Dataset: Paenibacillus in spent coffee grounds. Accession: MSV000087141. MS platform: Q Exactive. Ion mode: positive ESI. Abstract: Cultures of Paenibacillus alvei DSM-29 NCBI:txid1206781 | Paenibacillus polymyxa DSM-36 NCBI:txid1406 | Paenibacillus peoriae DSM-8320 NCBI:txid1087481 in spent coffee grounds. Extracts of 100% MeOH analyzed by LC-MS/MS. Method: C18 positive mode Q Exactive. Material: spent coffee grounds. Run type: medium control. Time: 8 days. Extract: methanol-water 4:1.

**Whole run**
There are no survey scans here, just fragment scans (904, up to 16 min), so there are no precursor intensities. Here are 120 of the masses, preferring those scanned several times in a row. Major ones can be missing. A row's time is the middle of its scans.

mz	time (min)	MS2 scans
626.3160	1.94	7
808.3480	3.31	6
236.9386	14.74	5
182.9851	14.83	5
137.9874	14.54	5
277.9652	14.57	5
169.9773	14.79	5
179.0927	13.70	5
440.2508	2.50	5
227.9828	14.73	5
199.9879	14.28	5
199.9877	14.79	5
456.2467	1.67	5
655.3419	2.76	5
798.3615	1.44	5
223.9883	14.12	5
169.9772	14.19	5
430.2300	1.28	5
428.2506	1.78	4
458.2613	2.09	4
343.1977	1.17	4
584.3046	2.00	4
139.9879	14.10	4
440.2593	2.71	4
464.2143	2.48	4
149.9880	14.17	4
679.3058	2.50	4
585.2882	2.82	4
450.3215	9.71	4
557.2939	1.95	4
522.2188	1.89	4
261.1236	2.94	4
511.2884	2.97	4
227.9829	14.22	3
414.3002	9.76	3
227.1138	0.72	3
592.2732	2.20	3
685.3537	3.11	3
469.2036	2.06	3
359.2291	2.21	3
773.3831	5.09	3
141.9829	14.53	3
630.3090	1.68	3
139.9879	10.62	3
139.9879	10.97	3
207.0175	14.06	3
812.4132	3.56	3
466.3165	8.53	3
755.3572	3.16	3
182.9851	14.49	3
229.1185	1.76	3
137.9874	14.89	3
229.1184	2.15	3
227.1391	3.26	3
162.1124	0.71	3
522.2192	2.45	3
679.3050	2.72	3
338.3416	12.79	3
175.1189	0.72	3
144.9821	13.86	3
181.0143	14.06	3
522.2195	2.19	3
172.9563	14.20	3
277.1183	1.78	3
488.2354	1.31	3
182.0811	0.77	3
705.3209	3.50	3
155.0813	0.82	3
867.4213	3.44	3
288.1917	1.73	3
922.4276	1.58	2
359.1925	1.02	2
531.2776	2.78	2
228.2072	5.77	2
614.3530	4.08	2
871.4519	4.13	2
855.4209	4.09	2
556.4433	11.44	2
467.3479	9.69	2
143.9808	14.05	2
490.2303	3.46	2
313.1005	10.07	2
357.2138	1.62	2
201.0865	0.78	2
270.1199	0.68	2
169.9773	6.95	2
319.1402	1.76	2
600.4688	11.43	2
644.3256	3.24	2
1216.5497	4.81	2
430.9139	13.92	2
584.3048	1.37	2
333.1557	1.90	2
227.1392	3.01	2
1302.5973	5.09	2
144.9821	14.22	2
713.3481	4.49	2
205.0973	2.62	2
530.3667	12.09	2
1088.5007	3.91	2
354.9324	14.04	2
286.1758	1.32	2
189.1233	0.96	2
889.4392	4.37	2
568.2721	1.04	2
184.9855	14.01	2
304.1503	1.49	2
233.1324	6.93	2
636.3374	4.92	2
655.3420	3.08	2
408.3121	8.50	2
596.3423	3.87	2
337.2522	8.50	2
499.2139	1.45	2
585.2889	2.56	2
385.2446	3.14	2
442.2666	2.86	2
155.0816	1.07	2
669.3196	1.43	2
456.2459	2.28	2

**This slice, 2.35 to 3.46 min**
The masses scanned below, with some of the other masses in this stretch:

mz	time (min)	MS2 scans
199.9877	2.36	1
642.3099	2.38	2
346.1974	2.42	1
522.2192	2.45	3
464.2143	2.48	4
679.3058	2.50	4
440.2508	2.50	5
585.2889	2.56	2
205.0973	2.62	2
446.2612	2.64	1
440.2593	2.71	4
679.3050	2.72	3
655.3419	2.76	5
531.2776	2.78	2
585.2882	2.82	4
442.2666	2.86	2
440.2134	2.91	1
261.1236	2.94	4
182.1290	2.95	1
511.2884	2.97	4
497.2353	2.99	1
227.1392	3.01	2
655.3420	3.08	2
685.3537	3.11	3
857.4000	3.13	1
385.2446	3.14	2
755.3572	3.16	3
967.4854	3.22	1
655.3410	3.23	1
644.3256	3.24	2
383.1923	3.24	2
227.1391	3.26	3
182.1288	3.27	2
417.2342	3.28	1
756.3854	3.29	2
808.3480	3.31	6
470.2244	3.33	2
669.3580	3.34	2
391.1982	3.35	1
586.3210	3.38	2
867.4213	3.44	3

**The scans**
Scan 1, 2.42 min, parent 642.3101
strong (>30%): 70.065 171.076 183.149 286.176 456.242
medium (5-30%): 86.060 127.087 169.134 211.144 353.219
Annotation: Best ion formula, uncertain: C27H44N7O11+. The call may need more than this one scan.
Peaks: 456.242 C15H34N7O9+ | 353.219 C17H29N4O4+ | 286.176 C13H24N3O4+ | 211.144 C11H19N2O2+ | 183.149 C10H19N2O+ | 171.076 C7H11N2O3+ | 169.134 C9H17N2O+ | 127.087 C6H11N2O+ | 86.060 C4H8NO+ | 70.065 C4H8N+

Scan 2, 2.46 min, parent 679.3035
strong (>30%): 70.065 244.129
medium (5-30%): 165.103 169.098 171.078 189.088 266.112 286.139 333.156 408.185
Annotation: Low-mass fragments fit 70.065 C4H8N+. Often a marker: 70.065 (proline immonium); isomers are possible.

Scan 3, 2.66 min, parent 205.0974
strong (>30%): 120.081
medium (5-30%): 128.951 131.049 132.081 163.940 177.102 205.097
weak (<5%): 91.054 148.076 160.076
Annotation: [M+H]+ of C11H12N2O2; a weak lead is O=C1CNC(=O)C(Cc2ccccc2)N1 or something close to it. Likely class: Carboxylic acids and derivatives.
Peaks: 205.097 C11H13N2O2+ precursor | 177.102 C10H13N2O+ (loss of CO) | 160.076 C10H10NO+ (loss of CH3NO) | 148.076 C9H10NO+ (loss of C2H3NO) | 132.081 C9H10N+ (loss of C2H3NO2) | 131.049 C9H7O+ (loss of C2H6N2O) | 120.081 C8H10N+ (loss of C3H3NO2) | 91.054 C7H7+

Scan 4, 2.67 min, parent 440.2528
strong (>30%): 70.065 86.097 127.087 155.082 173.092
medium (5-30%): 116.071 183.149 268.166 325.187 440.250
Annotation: Low-mass fragments fit 173.092 C7H13N2O3+, 155.082 C7H11N2O2+, 127.087 C6H11N2O+, 116.071 C5H10NO2+, 86.097 C5H12N+, 70.065 C4H8N+. Often a marker: 86.097 (leucine or isoleucine immonium), 70.065 (proline immonium); isomers are possible.

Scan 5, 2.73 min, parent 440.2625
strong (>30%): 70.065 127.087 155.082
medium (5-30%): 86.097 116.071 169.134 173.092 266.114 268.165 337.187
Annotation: Low-mass fragments fit 173.092 C7H13N2O3+, 169.134 C9H17N2O+, 155.082 C7H11N2O2+, 127.087 C6H11N2O+, 116.071 C5H10NO2+, 86.097 C5H12N+, 70.065 C4H8N+. Often a marker: 86.097 (leucine or isoleucine immonium), 70.065 (proline immonium); isomers are possible.

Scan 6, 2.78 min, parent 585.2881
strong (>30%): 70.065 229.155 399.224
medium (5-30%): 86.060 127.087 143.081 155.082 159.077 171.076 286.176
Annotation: Ion C25H41N6O10+, likely [M+H]+ of C25H40N6O10; structure open.
Peaks: 399.224 C18H31N4O6+ | 286.176 C13H24N3O4+ | 229.155 C11H21N2O3+ | 171.076 C7H11N2O3+ | 159.077 C6H11N2O3+ | 155.082 C7H11N2O2+ | 143.081 C6H11N2O2+ | 127.087 C6H11N2O+ | 86.060 C4H8NO+ | 70.065 C4H8N+

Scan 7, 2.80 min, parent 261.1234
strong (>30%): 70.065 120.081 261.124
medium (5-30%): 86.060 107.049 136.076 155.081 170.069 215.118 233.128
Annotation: Ion C14H17N2O3+, likely [M+H]+ of C14H16N2O3; structure open. Likely class: Carboxylic acids and derivatives.
Peaks: 261.124 C14H17N2O3+ precursor | 233.128 C13H17N2O2+ (loss of CO) | 215.118 C13H15N2O+ (loss of CH2O2) | 170.069 C7H10N2O3+• | 155.081 C7H11N2O2+ | 136.076 C8H10NO+ | 120.081 C8H10N+ | 107.049 C7H7O+ | 86.060 C4H8NO+ | 70.065 C4H8N+

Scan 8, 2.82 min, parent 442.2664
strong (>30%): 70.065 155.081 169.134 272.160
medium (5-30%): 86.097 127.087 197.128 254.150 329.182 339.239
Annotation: [M+H]+ of C20H35N5O6; a weak lead is CCC(C)C(N)C(=O)N1CCCC1C(=O)NCC(=O)NC(C(=O)NCC(=O)O)C(C)C or something close to it. Likely class: Polypeptides.
Peaks: 339.239 C17H31N4O3+ | 329.182 C14H25N4O5+ | 272.160 C12H22N3O4+ | 254.150 C12H20N3O3+ | 197.128 C10H17N2O2+ | 169.134 C9H17N2O+ | 155.081 C7H11N2O2+ | 127.087 C6H11N2O+ | 86.097 C5H12N+ | 70.065 C4H8N+

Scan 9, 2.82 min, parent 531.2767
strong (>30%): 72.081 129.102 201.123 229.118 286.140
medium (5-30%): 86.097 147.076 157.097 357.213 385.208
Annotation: Ion C22H39N6O9+, likely [M+H]+ of C22H38N6O9; structure open. Likely class: Polypeptides.
Peaks: 385.208 C17H29N4O6+ | 286.140 C12H20N3O5+ | 229.118 C10H17N2O4+ | 201.123 C9H17N2O3+ | 157.097 C7H13N2O2+ | 147.076 C5H11N2O3+ | 129.102 C6H13N2O+ | 86.097 C5H12N+ | 72.081 C4H10N+

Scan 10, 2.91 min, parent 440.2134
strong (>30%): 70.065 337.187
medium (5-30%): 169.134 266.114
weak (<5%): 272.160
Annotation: Low-mass fragments fit 169.134 C9H17N2O+, 70.065 C4H8N+. Often a marker: 70.065 (proline immonium); isomers are possible.

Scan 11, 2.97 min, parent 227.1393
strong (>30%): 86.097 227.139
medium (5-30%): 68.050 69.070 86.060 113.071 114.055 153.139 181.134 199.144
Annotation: Ion C11H19N2O3+, likely [M+H]+ of C11H18N2O3; structure open. Likely class: Carboxylic acids and derivatives.
Possible structures for C11H18N2O3 [M+H]+ (probability): CC(C)CC1NC(=O)C2C(O)CCN2C1=O 0.27 | cyclo(L-Leu-L-4-Hyp), CC(C)CC1NC(=O)C2CC(O)CN2C1=O 0.12 | cyclo(2-Hydroxy-Pro-Leu), CC(C)CC1NC(=O)C2(O)CCCN2C1=O 0.09 | CCC(C)C1NC(=O)C2C(O)CCN2C1=O 0.06 | CC(C)CC1N=C(O)C2CCC(O)N2C1=O 0.06 | something else 0.40
Peaks: 227.139 C11H19N2O3+ precursor | 199.144 C10H19N2O2+ (loss of CO) | 181.134 C10H17N2O+ (loss of CH2O2) | 153.139 C9H17N2+ (loss of C2H2O3) | 114.055 C5H8NO2+ | 113.071 C5H9N2O+ | 86.097 C5H12N+ | 86.060 C4H8NO+ | 69.070 C5H9+ | 68.050 C4H6N+

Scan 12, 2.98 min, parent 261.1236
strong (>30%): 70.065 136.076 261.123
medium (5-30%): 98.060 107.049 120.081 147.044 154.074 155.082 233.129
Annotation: [M+H]+, C14H16N2O3, Oc1ccc(CC2N=C(O)C3CCCN3C2=O)cc1, cyclo(tyrosyl-prolyl) [level 2].
Peaks: 261.123 C14H17N2O3+ precursor | 233.129 C13H17N2O2+ (loss of CO) | 155.082 C7H11N2O2+ (*C1N=C(O)C2CCCN2C1=O) | 147.044 C9H7O2+ | 136.076 C8H10NO+ tyrosine immonium | 107.049 C7H7O+ hydroxybenzyl | 98.060 C5H8NO+ | 70.065 C4H8N+ pyrrolinium (proline/pyrrolidine immonium)

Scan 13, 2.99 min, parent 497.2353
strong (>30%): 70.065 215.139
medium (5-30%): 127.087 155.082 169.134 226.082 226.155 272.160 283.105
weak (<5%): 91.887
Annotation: Ion C21H33N6O8+, likely [M+H]+ of C21H32N6O8; structure open. Likely class: Polypeptides.
Peaks: 272.160 C12H22N3O4+ | 226.155 C11H20N3O2+ | 226.082 C9H12N3O4+ | 215.139 C10H19N2O3+ | 169.134 C9H17N2O+ | 155.082 C7H11N2O2+ | 127.087 C6H11N2O+ | 70.065 C4H8N+

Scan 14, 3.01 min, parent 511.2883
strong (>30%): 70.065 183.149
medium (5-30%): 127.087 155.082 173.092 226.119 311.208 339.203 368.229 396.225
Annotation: Ion C23H39N6O7+, likely [M+H]+ of C23H38N6O7; structure open. Likely class: Polypeptides.
Peaks: 396.225 C18H30N5O5+ | 368.229 C17H30N5O4+ | 339.203 C16H27N4O4+ | 311.208 C15H27N4O3+ | 226.119 C10H16N3O3+ | 183.149 C10H19N2O+ | 173.092 C7H13N2O3+ | 155.082 C7H11N2O2+ | 127.087 C6H11N2O+ | 70.065 C4H8N+

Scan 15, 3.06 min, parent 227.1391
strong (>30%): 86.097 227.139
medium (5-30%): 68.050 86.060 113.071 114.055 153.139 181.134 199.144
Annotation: Ion C11H19N2O3+, likely [M+H]+ of C11H18N2O3; structure open. Likely class: Carboxylic acids and derivatives.
Possible structures for C11H18N2O3 [M+H]+ (probability): CC(C)CC1NC(=O)C2C(O)CCN2C1=O 0.27 | cyclo(L-Leu-L-4-Hyp), CC(C)CC1NC(=O)C2CC(O)CN2C1=O 0.12 | cyclo(2-Hydroxy-Pro-Leu), CC(C)CC1NC(=O)C2(O)CCCN2C1=O 0.09 | CCC(C)C1NC(=O)C2C(O)CCN2C1=O 0.06 | CC(C)CC1N=C(O)C2CCC(O)N2C1=O 0.06 | something else 0.40
Peaks: 227.139 C11H19N2O3+ precursor | 199.144 C10H19N2O2+ (loss of CO) | 181.134 C10H17N2O+ (loss of CH2O2) | 153.139 C9H17N2+ (loss of C2H2O3) | 114.055 C5H8NO2+ | 113.071 C5H9N2O+ | 86.097 C5H12N+ | 86.060 C4H8NO+ | 68.050 C4H6N+

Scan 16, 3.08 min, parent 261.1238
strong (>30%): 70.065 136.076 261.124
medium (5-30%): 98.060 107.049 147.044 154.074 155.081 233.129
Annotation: C14H16N2O3, seen as [M+H]+. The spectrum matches cyclo(tyrosyl-prolyl), O=C1C(Cc2ccc(O)cc2)N=C(O)C2CCCN12 (MSI level 2).
Peaks: 261.124 C14H17N2O3+ precursor | 233.129 C13H17N2O2+ (loss of CO) | 155.081 C7H11N2O2+ (*C1N=C(O)C2CCCN2C1=O) | 147.044 C9H7O2+ | 136.076 C8H10NO+ tyrosine immonium | 107.049 C7H7O+ hydroxybenzyl | 98.060 C5H8NO+ | 70.065 C4H8N+ pyrrolinium (proline/pyrrolidine immonium)

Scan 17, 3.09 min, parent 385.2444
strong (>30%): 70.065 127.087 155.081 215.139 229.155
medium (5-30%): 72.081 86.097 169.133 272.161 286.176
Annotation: Ion C18H33N4O5+, likely [M+H]+ of C18H32N4O5; structure open. Likely class: Polypeptides.
Possible structures for C18H32N4O5 [M+H]+ (probability): CC(C)CC(N)C(=O)NCC(=O)N1CCCC1C(=O)NC(C(=O)O)C(C)C (in silico) 0.11 | CCC(C)C(N)C(=O)NCC(=O)N1CCCC1C(=O)NC(C(=O)O)C(C)C (in silico) 0.09 | something else 0.80
Peaks: 286.176 C13H24N3O4+ (loss of C5H9NO) | 272.161 C12H22N3O4+ | 229.155 C11H21N2O3+ | 215.139 C10H19N2O3+ | 169.133 C9H17N2O+ | 155.081 C7H11N2O2+ | 127.087 C6H11N2O+ | 86.097 C5H12N+ | 72.081 C4H10N+ | 70.065 C4H8N+

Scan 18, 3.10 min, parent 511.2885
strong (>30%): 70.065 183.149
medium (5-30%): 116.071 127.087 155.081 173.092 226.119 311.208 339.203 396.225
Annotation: Ion C23H39N6O7+, likely [M+H]+ of C23H38N6O7; structure open.
Peaks: 339.203 C16H27N4O4+ | 311.208 C15H27N4O3+ | 226.119 C10H16N3O3+ | 183.149 C10H19N2O+ | 173.092 C7H13N2O3+ | 155.081 C7H11N2O2+ | 127.087 C6H11N2O+ | 116.071 C5H10NO2+ | 70.065 C4H8N+

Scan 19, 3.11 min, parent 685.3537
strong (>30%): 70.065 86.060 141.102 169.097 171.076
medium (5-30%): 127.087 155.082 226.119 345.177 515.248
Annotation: Low-mass fragments fit 171.076 C7H11N2O3+, 169.097 C8H13N2O2+, 155.082 C7H11N2O2+, 141.102 C7H13N2O+, 127.087 C6H11N2O+, 86.060 C4H8NO+, 70.065 C4H8N+. Often a marker: 70.065 (proline immonium); isomers are possible.

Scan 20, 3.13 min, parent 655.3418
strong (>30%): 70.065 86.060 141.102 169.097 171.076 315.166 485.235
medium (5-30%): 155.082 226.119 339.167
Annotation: Low-mass fragments fit 171.076 C7H11N2O3+, 169.097 C8H13N2O2+, 155.082 C7H11N2O2+, 141.102 C7H13N2O+, 86.060 C4H8NO+, 70.065 C4H8N+. Often a marker: 70.065 (proline immonium); isomers are possible.

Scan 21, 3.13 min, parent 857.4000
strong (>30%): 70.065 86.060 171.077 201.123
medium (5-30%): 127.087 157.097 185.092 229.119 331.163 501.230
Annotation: Low-mass fragments fit 171.077 C7H11N2O3+, 157.097 C7H13N2O2+, 127.087 C6H11N2O+, 86.060 C4H8NO+, 70.065 C4H8N+. Often a marker: 70.065 (proline immonium); isomers are possible.

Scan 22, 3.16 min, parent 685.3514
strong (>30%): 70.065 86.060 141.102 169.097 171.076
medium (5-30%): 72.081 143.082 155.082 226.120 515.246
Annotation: Composition C29H49N8O11+; not identified further. This ion alone may not settle the call.
Peaks: 515.246 C21H35N6O9+ | 226.120 C12H18O4+• | 171.076 C7H11N2O3+ | 169.097 C8H13N2O2+ | 155.082 C7H11N2O2+ | 143.082 C6H11N2O2+ | 141.102 C7H13N2O+ | 86.060 C4H8NO+ | 72.081 C4H10N+ | 70.065 C4H8N+

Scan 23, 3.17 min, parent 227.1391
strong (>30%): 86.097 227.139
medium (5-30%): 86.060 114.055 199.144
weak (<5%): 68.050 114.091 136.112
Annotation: Composition C11H19N2O3+; not identified further. Likely class: Carboxylic acids and derivatives.
Peaks: 227.139 C11H19N2O3+ precursor | 199.144 C10H19N2O2+ (loss of CO) | 136.112 C9H14N+ (loss of C2H5NO3) | 114.091 C6H12NO+ | 114.055 C5H8NO2+ | 86.097 C5H12N+ | 86.060 C4H8NO+ | 68.050 C4H6N+

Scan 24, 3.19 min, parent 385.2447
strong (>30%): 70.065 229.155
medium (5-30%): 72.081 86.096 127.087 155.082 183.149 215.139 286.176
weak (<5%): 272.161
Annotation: Ion C18H33N4O5+, likely [M+H]+ of C18H32N4O5; structure open.
Possible structures for C18H32N4O5 [M+H]+ (probability): CC(C)CC(NC(=O)C1CCCN1C(=O)CNC(=O)C(N)C(C)C)C(=O)O (in silico) 0.04 | CCC(C)C(NC(=O)C1CCCN1C(=O)CNC(=O)C(N)C(C)C)C(=O)O (in silico) 0.04 | CCC(C)C(NC(=O)C1CCCN1C(=O)C(NC(=O)CN)C(C)C)C(=O)O (in silico) 0.03 | something else 0.89
Peaks: 286.176 C13H24N3O4+ (loss of C5H9NO) | 272.161 C12H22N3O4+ | 229.155 C11H21N2O3+ | 215.139 C10H19N2O3+ | 183.149 C10H19N2O+ | 155.082 C7H11N2O2+ | 127.087 C6H11N2O+ | 86.096 C5H12N+ | 72.081 C4H10N+ | 70.065 C4H8N+

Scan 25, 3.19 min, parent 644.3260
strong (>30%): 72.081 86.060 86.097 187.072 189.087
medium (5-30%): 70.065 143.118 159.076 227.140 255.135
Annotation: Ion C27H46N7O11+, likely [M+H]+ of C27H45N7O11; structure open.
Peaks: 227.140 C11H19N2O3+ | 189.087 C7H13N2O4+ | 187.072 C7H11N2O4+ | 159.076 C6H11N2O3+ | 143.118 C7H15N2O+ | 86.097 C5H12N+ | 86.060 C4H8NO+ | 72.081 C4H10N+ | 70.065 C4H8N+

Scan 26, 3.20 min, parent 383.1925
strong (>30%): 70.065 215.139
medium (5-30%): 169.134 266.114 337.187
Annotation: Ion C17H27N4O6+, likely [M+H]+ of C17H26N4O6; structure open. Likely class: Polypeptides.
Possible structures for C17H26N4O6 [M+H]+ (probability): CC(C)C(NC(=O)C1CCCN1C(=O)CNC(=O)C1CCC(=O)N1)C(=O)O (in silico) 0.20 | something else 0.80
Peaks: 337.187 C16H25N4O4+ (loss of CH2O2) | 266.114 C12H16N3O4+ | 215.139 C10H19N2O3+ | 169.134 C9H17N2O+ | 70.065 C4H8N+

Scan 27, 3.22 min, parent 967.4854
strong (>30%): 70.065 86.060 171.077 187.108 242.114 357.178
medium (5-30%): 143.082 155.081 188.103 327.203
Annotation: Ion C41H67N12O15+, likely [M+H]+ of C41H66N12O15; structure open.
Peaks: 327.203 C15H27N4O4+ | 242.114 C10H16N3O4+ | 188.103 C7H14N3O3+ | 187.108 C8H15N2O3+ | 171.077 C7H11N2O3+ | 155.081 C7H11N2O2+ | 143.082 C6H11N2O2+ | 86.060 C4H8NO+ | 70.065 C4H8N+

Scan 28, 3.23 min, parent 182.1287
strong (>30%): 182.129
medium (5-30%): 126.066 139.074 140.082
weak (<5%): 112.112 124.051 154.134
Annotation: Composition C9H16N3O+; not identified further.
Peaks: 182.129 C9H16N3O+ precursor | 154.134 C8H16N3+ (loss of CO) | 140.082 C6H10N3O+ (loss of C3H6) | 139.074 C6H9N3O+• | 126.066 C5H8N3O+ (loss of C4H8) | 124.051 C5H6N3O+ (loss of C4H10) | 112.112 C7H14N+ (loss of C2H2N2O)

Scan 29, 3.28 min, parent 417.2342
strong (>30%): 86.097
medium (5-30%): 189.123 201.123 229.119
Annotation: Ion C18H33N4O7+, likely [M+H]+ of C18H32N4O7; structure open. Likely class: Polypeptides.
Peaks: 229.119 C10H17N2O4+ | 201.123 C9H17N2O3+ | 189.123 C8H17N2O3+ | 86.097 C5H12N+

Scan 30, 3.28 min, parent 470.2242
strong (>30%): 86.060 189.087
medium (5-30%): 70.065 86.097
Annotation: Low-mass fragments fit 86.097 C5H12N+, 86.060 C4H8NO+, 70.065 C4H8N+. Often a marker: 86.097 (leucine or isoleucine immonium); isomers are possible.

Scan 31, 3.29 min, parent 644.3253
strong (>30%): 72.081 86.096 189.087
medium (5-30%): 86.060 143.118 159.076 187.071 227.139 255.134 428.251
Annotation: Ion C27H46N7O11+, likely [M+H]+ of C27H45N7O11; structure open.
Peaks: 428.251 C19H34N5O6+ | 255.134 C12H19N2O4+ | 227.139 C11H19N2O3+ | 189.087 C7H13N2O4+ | 187.071 C7H11N2O4+ | 159.076 C6H11N2O3+ | 143.118 C7H15N2O+ | 86.096 C5H12N+ | 86.060 C4H8NO+ | 72.081 C4H10N+

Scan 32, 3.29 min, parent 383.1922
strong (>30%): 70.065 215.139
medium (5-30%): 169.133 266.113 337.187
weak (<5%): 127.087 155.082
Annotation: Ion C17H27N4O6+, likely [M+H]+ of C17H26N4O6; structure open. Likely class: Polypeptides.
Possible structures for C17H26N4O6 [M+H]+ (probability): CC(C)C(NC(=O)C1CCCN1C(=O)CNC(=O)C1CCC(=O)N1)C(=O)O (in silico) 0.20 | something else 0.80
Peaks: 337.187 C16H25N4O4+ (loss of CH2O2) | 266.113 C12H16N3O4+ | 215.139 C10H19N2O3+ | 169.133 C9H17N2O+ | 155.082 C7H11N2O2+ | 127.087 C6H11N2O+ | 70.065 C4H8N+

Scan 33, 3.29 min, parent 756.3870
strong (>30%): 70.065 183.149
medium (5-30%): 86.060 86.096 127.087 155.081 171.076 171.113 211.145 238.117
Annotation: Formula only (level 4): C41H50FN7O6, [M+H]+.
Peaks: 238.117 C9H14N6O2+• | 183.149 C10H19N2O+ | 171.113 C8H15N2O2+ | 171.076 C7H11N2O3+ | 155.081 C7H11N2O2+ | 127.087 C6H11N2O+ | 86.096 C5H12N+ | 86.060 C4H8NO+ | 70.065 C4H8N+

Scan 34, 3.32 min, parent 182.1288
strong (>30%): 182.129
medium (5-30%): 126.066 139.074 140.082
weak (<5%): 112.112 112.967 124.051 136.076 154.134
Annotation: Composition C9H16N3O+; not identified further.
Peaks: 182.129 C9H16N3O+ precursor | 154.134 C8H16N3+ (loss of CO) | 140.082 C6H10N3O+ (loss of C3H6) | 139.074 C6H9N3O+• | 136.076 C8H10NO+ (loss of CH6N2) | 126.066 C5H8N3O+ (loss of C4H8) | 124.051 C5H6N3O+ (loss of C4H10) | 112.112 C7H14N+ (loss of C2H2N2O)

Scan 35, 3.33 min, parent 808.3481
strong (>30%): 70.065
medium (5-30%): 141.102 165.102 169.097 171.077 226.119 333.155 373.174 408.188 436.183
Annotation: Low-mass fragments fit 171.077 C7H11N2O3+, 169.097 C8H13N2O2+, 165.102 C9H13N2O+, 141.102 C7H13N2O+, 70.065 C4H8N+. Often a marker: 70.065 (proline immonium); isomers are possible.

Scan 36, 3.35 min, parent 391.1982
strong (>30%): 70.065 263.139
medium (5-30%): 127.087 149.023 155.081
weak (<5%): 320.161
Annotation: Ion C19H27N4O5+, likely [M+H]+ of C19H26N4O5; structure open. Likely class: Polypeptides.
Possible structures for C19H26N4O5 [M+H]+ (probability): CC(N)C(=O)NCC(=O)N1CCCC1C(=O)NC(Cc1ccccc1)C(=O)O (in silico) 0.20 | something else 0.80
Peaks: 320.161 C16H22N3O4+ (loss of C3H5NO) | 263.139 C14H19N2O3+ | 155.081 C7H11N2O2+ | 149.023 C8H5O3+ | 127.087 C6H11N2O+ | 70.065 C4H8N+

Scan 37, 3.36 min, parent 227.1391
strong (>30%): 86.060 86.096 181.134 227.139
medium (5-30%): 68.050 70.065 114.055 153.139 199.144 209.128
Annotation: Ion C11H19N2O3+, likely [M+H]+ of C11H18N2O3; structure open. Likely class: Carboxylic acids and derivatives.
Possible structures for C11H18N2O3 [M+H]+ (probability): CC(C)CC1NC(=O)C2C(O)CCN2C1=O 0.27 | cyclo(L-Leu-L-4-Hyp), CC(C)CC1NC(=O)C2CC(O)CN2C1=O 0.12 | cyclo(2-Hydroxy-Pro-Leu), CC(C)CC1NC(=O)C2(O)CCCN2C1=O 0.09 | CCC(C)C1NC(=O)C2C(O)CCN2C1=O 0.06 | CC(C)CC1N=C(O)C2CCC(O)N2C1=O 0.06 | something else 0.40
Peaks: 227.139 C11H19N2O3+ precursor | 209.128 C11H17N2O2+ (loss of H2O) | 199.144 C10H19N2O2+ (loss of CO) | 181.134 C10H17N2O+ (loss of CH2O2) | 153.139 C9H17N2+ (loss of C2H2O3) | 114.055 C5H8NO2+ | 86.096 C5H12N+ | 86.060 C4H8NO+ | 70.065 C4H8N+ | 68.050 C4H6N+

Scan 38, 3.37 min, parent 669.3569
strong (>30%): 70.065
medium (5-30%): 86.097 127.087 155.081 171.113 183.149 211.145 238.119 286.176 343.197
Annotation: Low-mass fragments fit 171.113 C8H15N2O2+, 155.081 C7H11N2O2+, 127.087 C6H11N2O+, 86.097 C5H12N+, 70.065 C4H8N+. Often a marker: 70.065 (proline immonium); isomers are possible.

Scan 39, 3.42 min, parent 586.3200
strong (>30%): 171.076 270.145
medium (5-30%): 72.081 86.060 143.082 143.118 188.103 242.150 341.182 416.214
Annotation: Ion C25H44N7O9+, likely [M+H]+ of C25H43N7O9; structure open.
Peaks: 416.214 C17H30N5O7+ | 341.182 C15H25N4O5+ | 270.145 C12H20N3O4+ | 242.150 C11H20N3O3+ | 188.103 C7H14N3O3+ | 171.076 C7H11N2O3+ | 143.118 C7H15N2O+ | 143.082 C6H11N2O2+ | 86.060 C4H8NO+ | 72.081 C4H10N+

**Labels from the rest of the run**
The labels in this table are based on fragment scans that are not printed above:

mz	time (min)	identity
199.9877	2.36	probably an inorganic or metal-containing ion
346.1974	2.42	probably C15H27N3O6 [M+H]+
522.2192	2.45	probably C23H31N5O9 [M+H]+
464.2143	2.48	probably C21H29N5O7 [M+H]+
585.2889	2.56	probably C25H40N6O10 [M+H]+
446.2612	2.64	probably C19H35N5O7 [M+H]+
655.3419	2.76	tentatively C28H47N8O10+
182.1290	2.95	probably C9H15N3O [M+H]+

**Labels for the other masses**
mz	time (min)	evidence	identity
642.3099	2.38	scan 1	tentatively C27H44N7O11+
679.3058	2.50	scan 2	unassigned
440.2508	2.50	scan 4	unassigned
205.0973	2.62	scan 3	tentatively O=C1CNC(=O)C(Cc2ccccc2)N1 or an isomer, C11H12N2O2 [M+H]+
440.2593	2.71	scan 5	unassigned
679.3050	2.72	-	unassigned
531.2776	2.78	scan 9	probably C22H38N6O9 [M+H]+
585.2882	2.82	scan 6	probably C25H40N6O10 [M+H]+
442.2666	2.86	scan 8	tentatively CCC(C)C(N)C(=O)N1CCCC1C(=O)NCC(=O)NC(C(=O)NCC(=O)O)C(C)C or an isomer, C20H35N5O6 [M+H]+
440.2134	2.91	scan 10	unassigned
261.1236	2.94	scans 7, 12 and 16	putatively cyclo(tyrosyl-prolyl), C14H16N2O3 [M+H]+
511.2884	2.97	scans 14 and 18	probably C23H38N6O7 [M+H]+
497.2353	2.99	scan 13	probably C21H32N6O8 [M+H]+
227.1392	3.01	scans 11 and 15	probably C11H18N2O3 [M+H]+
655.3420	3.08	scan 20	unassigned
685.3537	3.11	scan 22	probably C29H49N8O11+
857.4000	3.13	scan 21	unassigned
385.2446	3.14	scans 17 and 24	probably C18H32N4O5 [M+H]+
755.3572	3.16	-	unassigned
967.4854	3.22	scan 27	probably C41H66N12O15 [M+H]+
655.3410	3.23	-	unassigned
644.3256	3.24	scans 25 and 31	probably C27H45N7O11 [M+H]+
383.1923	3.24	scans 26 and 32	probably C17H26N4O6 [M+H]+
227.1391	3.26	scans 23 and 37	probably C11H18N2O3 [M+H]+
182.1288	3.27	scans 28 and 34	C9H16N3O+
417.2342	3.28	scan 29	probably C18H32N4O7 [M+H]+
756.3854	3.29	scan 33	probably C41H50FN7O6 [M+H]+
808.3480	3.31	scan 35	unassigned
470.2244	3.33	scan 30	unassigned
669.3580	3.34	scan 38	unassigned
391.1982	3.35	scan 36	probably C19H26N4O5 [M+H]+
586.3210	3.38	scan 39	probably C25H43N7O9 [M+H]+
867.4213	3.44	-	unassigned